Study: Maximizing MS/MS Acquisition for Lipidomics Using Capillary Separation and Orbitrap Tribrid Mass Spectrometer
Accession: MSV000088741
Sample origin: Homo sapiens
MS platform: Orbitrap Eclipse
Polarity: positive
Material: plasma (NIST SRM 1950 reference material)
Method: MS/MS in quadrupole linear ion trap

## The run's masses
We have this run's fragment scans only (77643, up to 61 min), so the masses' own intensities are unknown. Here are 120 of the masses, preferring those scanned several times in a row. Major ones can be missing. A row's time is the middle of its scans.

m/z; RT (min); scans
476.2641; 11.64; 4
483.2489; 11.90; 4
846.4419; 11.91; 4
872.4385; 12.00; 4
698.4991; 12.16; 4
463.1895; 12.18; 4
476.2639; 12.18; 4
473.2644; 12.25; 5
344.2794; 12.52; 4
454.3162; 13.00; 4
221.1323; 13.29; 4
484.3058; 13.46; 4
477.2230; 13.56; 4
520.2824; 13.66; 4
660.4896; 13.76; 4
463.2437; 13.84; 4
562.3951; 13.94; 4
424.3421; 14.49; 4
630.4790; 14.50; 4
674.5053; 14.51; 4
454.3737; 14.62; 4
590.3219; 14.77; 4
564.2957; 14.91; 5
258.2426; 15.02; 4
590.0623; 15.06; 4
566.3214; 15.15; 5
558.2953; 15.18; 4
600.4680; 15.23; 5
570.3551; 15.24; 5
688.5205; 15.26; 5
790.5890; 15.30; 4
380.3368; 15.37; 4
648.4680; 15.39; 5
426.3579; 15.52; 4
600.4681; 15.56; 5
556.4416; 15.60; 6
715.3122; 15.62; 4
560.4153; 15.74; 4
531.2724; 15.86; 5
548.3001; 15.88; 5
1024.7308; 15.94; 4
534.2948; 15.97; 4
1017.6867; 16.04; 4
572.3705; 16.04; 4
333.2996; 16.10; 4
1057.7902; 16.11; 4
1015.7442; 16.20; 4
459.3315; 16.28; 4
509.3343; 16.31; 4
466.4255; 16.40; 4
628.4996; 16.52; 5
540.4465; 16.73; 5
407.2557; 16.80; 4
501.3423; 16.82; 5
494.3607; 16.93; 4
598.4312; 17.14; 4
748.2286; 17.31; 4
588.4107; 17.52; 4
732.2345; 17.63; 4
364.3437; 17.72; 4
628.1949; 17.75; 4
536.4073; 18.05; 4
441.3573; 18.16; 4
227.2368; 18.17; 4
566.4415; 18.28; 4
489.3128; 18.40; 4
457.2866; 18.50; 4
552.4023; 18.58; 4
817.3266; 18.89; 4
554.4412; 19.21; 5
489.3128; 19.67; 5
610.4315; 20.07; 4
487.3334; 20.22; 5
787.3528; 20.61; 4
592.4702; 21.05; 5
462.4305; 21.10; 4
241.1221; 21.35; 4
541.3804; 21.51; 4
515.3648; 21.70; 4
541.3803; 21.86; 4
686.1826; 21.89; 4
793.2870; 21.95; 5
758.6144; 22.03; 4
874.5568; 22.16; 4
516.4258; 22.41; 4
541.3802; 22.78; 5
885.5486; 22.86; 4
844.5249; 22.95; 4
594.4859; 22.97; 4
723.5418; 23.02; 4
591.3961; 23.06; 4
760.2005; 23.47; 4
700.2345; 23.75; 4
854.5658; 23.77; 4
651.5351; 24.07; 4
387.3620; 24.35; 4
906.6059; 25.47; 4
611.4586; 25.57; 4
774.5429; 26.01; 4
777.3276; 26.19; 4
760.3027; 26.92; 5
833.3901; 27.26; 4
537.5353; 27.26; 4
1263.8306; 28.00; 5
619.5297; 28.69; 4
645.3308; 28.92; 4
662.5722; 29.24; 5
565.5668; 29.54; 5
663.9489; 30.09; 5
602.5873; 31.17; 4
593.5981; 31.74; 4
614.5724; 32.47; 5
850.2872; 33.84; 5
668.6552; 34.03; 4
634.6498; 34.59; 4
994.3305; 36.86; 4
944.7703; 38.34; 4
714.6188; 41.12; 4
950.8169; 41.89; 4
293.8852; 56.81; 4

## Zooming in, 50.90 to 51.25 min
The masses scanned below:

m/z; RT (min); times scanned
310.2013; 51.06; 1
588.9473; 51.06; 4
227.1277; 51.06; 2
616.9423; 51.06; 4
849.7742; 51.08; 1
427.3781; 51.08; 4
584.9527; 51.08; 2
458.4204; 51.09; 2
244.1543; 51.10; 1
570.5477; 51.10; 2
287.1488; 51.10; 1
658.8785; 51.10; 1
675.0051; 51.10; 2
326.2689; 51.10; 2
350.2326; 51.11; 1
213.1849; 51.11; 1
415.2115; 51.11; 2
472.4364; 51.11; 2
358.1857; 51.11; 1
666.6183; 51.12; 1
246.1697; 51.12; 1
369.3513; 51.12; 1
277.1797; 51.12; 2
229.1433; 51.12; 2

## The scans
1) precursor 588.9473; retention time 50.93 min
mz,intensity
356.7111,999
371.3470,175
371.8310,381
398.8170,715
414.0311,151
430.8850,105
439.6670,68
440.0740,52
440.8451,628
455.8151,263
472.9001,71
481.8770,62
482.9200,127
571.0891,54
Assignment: Likely inorganic or metal-containing ion. (p = 0.65)

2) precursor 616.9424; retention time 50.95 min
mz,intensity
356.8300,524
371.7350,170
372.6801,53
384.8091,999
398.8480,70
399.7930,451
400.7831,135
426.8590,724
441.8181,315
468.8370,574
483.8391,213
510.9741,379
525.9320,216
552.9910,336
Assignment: Likely inorganic or metal-containing ion. (p = 0.65)

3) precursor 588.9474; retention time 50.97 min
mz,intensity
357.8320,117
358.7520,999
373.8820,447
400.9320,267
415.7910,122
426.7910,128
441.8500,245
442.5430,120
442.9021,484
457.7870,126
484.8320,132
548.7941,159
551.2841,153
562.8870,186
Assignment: Likely inorganic or metal-containing ion. (p = 0.65)

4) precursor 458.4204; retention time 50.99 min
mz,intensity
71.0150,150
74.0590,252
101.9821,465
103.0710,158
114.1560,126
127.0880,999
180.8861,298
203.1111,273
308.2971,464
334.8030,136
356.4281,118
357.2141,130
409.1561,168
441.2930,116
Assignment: Ion formula probably C27H56NO4+. Much of the strong signal is not assigned to this ion.

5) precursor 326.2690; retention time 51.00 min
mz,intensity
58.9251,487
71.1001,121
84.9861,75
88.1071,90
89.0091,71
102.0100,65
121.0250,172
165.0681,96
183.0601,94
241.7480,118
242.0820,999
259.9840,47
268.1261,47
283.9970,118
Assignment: Ion formula probably C19H36NO3+. This scan alone may not settle the call. Much of the strong signal is not assigned to this ion.

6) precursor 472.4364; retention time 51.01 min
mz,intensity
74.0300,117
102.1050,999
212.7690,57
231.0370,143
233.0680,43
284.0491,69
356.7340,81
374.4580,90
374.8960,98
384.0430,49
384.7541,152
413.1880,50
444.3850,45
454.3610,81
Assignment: Ion formula probably C28H58NO4+.

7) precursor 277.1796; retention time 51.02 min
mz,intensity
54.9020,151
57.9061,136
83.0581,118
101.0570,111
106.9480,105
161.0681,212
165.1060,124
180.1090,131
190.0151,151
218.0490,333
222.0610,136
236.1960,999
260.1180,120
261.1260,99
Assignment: Ion formula probably C17H25O3+. Another ion of the same compound would help confirm this. Much of the strong signal is not assigned to this ion.

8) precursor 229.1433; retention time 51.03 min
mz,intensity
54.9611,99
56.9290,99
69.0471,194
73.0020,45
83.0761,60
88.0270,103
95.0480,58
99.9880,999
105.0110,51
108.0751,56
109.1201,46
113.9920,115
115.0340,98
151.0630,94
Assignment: Ion formula probably C12H21O4+. Another ion of the same compound would help confirm this. Much of the strong signal is not assigned to this ion.

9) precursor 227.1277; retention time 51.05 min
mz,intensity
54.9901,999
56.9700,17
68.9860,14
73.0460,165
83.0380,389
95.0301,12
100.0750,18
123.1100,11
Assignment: Ion formula C12H19O4+; adduct and structure open. This scan alone may not settle the call. Much of the strong signal is not assigned to this ion.

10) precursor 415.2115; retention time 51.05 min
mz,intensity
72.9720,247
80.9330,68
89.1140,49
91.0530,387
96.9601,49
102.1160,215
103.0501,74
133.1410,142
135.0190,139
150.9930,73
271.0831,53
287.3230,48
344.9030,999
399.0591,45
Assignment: Ion formula probably C24H31O6+. This scan alone may not settle the call. Much of the strong signal is not assigned to this ion.

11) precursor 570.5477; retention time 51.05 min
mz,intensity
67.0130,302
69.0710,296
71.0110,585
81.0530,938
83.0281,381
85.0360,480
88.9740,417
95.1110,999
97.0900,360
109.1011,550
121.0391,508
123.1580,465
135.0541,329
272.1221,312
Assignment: Formula: undetermined. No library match.

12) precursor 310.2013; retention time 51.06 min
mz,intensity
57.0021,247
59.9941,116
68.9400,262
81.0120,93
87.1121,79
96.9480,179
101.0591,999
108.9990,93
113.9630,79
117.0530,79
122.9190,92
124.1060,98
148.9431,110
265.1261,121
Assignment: Ion formula C17H28NO4+; adduct and structure open.

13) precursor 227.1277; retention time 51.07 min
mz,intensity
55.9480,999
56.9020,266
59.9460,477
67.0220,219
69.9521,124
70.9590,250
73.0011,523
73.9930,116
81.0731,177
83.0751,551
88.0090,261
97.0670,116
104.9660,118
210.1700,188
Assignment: Ion formula C12H19O4+; adduct and structure open. This scan alone may not settle the call. Much of the strong signal is not assigned to this ion.

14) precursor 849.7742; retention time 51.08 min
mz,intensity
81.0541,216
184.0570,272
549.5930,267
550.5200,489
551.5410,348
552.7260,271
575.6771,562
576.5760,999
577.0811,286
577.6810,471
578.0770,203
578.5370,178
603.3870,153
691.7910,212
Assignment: Ion formula probably C53H102NO6+. The selected precursor is its M+1 isotope peak.

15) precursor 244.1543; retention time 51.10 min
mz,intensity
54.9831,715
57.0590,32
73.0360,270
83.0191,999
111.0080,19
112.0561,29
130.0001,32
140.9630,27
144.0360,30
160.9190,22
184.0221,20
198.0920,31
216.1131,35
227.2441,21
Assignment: Ion formula probably C12H22NO4+. Much of the strong signal is not assigned to this ion.

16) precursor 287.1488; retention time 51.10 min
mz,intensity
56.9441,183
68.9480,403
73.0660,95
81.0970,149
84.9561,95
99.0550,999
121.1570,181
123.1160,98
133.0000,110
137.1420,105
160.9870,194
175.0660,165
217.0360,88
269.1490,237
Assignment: Formula: undetermined. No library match.

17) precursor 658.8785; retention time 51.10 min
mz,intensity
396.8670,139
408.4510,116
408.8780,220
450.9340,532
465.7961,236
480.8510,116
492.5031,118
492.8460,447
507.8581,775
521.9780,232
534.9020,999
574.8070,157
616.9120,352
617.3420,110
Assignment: Likely inorganic or metal-containing ion. (p = 0.65)

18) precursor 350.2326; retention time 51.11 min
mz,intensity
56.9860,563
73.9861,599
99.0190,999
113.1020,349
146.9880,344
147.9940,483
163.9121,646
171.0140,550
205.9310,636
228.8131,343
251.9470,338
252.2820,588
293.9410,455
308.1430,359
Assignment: Ion formula probably C20H32NO4+. This scan alone may not settle the call. Much of the strong signal is not assigned to this ion.

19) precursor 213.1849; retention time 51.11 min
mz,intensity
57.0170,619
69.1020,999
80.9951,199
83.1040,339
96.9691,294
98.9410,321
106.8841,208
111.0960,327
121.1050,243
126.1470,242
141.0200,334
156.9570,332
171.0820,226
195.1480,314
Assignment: Ion formula probably C13H25O2+. Much of the strong signal is not assigned to this ion.

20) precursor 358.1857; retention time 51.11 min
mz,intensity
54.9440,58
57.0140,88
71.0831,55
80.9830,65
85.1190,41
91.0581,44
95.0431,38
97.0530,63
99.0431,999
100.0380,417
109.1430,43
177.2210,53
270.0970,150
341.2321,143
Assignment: Ion formula probably C17H28NO7+. (p = 0.71).
Annotated peaks: 99.0431: C5H7O2+; 270.0970: C12H16NO6+ (C5H12O lost)

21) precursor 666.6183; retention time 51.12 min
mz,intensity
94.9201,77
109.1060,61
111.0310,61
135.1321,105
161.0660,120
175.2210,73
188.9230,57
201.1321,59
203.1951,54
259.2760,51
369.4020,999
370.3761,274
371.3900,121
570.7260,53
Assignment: Ion formula C45H80NO2+; adduct and structure open. This scan alone may not settle the call. Much of the strong signal is not assigned to this ion.

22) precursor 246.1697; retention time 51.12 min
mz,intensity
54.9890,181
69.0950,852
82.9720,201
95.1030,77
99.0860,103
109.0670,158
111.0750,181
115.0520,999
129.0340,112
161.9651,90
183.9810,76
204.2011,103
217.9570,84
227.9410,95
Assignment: Ion formula probably C12H24NO4+. This scan alone may not settle the call. Much of the strong signal is not assigned to this ion.

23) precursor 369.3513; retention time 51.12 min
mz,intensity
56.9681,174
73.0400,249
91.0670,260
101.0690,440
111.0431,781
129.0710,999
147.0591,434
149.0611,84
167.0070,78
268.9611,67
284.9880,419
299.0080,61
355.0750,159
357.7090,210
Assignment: Ion formula probably C27H45+. Possibly formed in the source. Much of the strong signal is not assigned to this ion.

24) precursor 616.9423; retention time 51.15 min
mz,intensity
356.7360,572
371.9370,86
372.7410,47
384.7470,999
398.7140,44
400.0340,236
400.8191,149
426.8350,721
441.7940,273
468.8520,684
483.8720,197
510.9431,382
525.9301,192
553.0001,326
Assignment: Likely inorganic or metal-containing ion. (p = 0.65)

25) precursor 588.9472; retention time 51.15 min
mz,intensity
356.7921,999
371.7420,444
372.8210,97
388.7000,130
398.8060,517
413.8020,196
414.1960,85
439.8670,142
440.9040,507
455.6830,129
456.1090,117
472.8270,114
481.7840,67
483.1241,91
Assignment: Likely inorganic or metal-containing ion. (p = 0.65)

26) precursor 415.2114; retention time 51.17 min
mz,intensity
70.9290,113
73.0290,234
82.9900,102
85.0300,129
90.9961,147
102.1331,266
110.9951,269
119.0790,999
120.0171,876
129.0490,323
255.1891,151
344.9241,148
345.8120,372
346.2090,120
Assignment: Ion formula probably C24H31O6+. This scan alone may not settle the call. Much of the strong signal is not assigned to this ion.

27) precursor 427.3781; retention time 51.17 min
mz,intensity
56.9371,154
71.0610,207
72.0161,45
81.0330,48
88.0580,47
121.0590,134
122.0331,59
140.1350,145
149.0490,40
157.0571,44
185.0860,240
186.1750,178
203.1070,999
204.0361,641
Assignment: Ion formula probably C26H51O4+. Much of the strong signal is not assigned to this ion.

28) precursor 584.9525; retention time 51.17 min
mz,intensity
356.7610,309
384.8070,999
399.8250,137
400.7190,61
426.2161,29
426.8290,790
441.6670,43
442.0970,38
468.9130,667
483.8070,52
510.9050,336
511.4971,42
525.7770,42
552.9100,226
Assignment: Likely inorganic or metal-containing ion. (p = 0.65)

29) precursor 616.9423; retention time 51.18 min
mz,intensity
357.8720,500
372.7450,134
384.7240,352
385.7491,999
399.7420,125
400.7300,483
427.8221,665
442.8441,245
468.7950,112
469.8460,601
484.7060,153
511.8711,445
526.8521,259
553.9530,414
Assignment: Likely inorganic or metal-containing ion. (p = 0.65)

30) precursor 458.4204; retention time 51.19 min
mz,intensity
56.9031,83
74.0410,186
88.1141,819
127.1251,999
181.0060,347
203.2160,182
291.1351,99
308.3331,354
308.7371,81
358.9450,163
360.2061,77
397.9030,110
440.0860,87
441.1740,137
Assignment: Ion formula probably C27H56NO4+. This scan alone may not settle the call. Much of the strong signal is not assigned to this ion.

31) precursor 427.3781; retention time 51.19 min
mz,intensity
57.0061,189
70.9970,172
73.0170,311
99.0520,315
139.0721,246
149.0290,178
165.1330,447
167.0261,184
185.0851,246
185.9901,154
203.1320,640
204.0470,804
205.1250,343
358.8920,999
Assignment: Ion formula probably C26H51O4+. Much of the strong signal is not assigned to this ion.

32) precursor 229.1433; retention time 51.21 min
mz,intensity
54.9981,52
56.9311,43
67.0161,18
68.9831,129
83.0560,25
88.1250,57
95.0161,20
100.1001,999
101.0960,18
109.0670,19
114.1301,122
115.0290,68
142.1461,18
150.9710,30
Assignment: Ion formula probably C12H21O4+. Another ion of the same compound would help confirm this. Much of the strong signal is not assigned to this ion.

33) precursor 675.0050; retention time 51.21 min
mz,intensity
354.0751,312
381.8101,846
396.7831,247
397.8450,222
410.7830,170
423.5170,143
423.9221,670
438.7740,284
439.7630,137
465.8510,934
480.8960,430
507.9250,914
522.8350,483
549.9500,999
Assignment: Likely inorganic or metal-containing ion. (p = 0.65)

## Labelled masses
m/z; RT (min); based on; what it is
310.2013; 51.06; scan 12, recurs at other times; probably C17H28NO4+ (perhaps background, or a peak's tail)
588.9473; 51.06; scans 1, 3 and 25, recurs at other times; probably an inorganic or metal-containing ion (perhaps background, or a peak's tail)
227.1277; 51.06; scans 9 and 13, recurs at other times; probably C12H19O4+ (the spectrum may be mixed) (perhaps background, or a peak's tail)
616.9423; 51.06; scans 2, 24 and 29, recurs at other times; probably an inorganic or metal-containing ion (perhaps background, or a peak's tail)
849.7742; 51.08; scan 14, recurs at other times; perhaps an isotope peak of C53H102NO6+ (perhaps background, or a peak's tail)
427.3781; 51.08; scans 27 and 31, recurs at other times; tentatively C26H51O4+ (the spectrum may be mixed) (perhaps background, or a peak's tail)
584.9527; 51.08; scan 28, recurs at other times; probably an inorganic or metal-containing ion (perhaps background, or a peak's tail)
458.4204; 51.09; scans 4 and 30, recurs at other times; tentatively C27H56NO4+ (the spectrum may be mixed) (perhaps background, or a peak's tail)
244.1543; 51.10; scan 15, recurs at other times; tentatively C12H22NO4+ (the spectrum may be mixed) (perhaps background, or a peak's tail)
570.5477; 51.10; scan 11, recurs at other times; unassigned (perhaps background, or a peak's tail)
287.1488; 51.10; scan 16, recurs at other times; unassigned (perhaps background, or a peak's tail)
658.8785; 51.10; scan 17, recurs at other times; probably an inorganic or metal-containing ion (perhaps background, or a peak's tail)
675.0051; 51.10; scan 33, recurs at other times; probably an inorganic or metal-containing ion (perhaps background, or a peak's tail)
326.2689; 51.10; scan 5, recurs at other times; tentatively C19H36NO3+ (the spectrum may be mixed) (perhaps background, or a peak's tail)
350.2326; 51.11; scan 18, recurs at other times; tentatively C20H32NO4+ (the spectrum may be mixed) (perhaps background, or a peak's tail)
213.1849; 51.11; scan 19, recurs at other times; tentatively C13H25O2+ (the spectrum may be mixed) (perhaps background, or a peak's tail)
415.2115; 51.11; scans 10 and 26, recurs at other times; tentatively C24H31O6+ (the spectrum may be mixed) (perhaps background, or a peak's tail)
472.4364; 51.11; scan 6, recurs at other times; tentatively C28H58NO4+ (perhaps background, or a peak's tail)
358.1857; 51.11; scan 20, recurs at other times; tentatively C17H28NO7+ (perhaps background, or a peak's tail)
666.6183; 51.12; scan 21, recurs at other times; probably C45H80NO2+ (the spectrum may be mixed) (perhaps background, or a peak's tail)
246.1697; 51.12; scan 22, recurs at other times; tentatively C12H24NO4+ (the spectrum may be mixed) (perhaps background, or a peak's tail)
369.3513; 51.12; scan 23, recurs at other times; tentatively C27H45+ (the spectrum may be mixed) (perhaps background, or a peak's tail)
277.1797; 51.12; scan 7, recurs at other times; tentatively C17H25O3+ (the spectrum may be mixed) (perhaps background, or a peak's tail)
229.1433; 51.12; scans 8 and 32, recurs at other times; tentatively C12H21O4+ (the spectrum may be mixed) (perhaps background, or a peak's tail)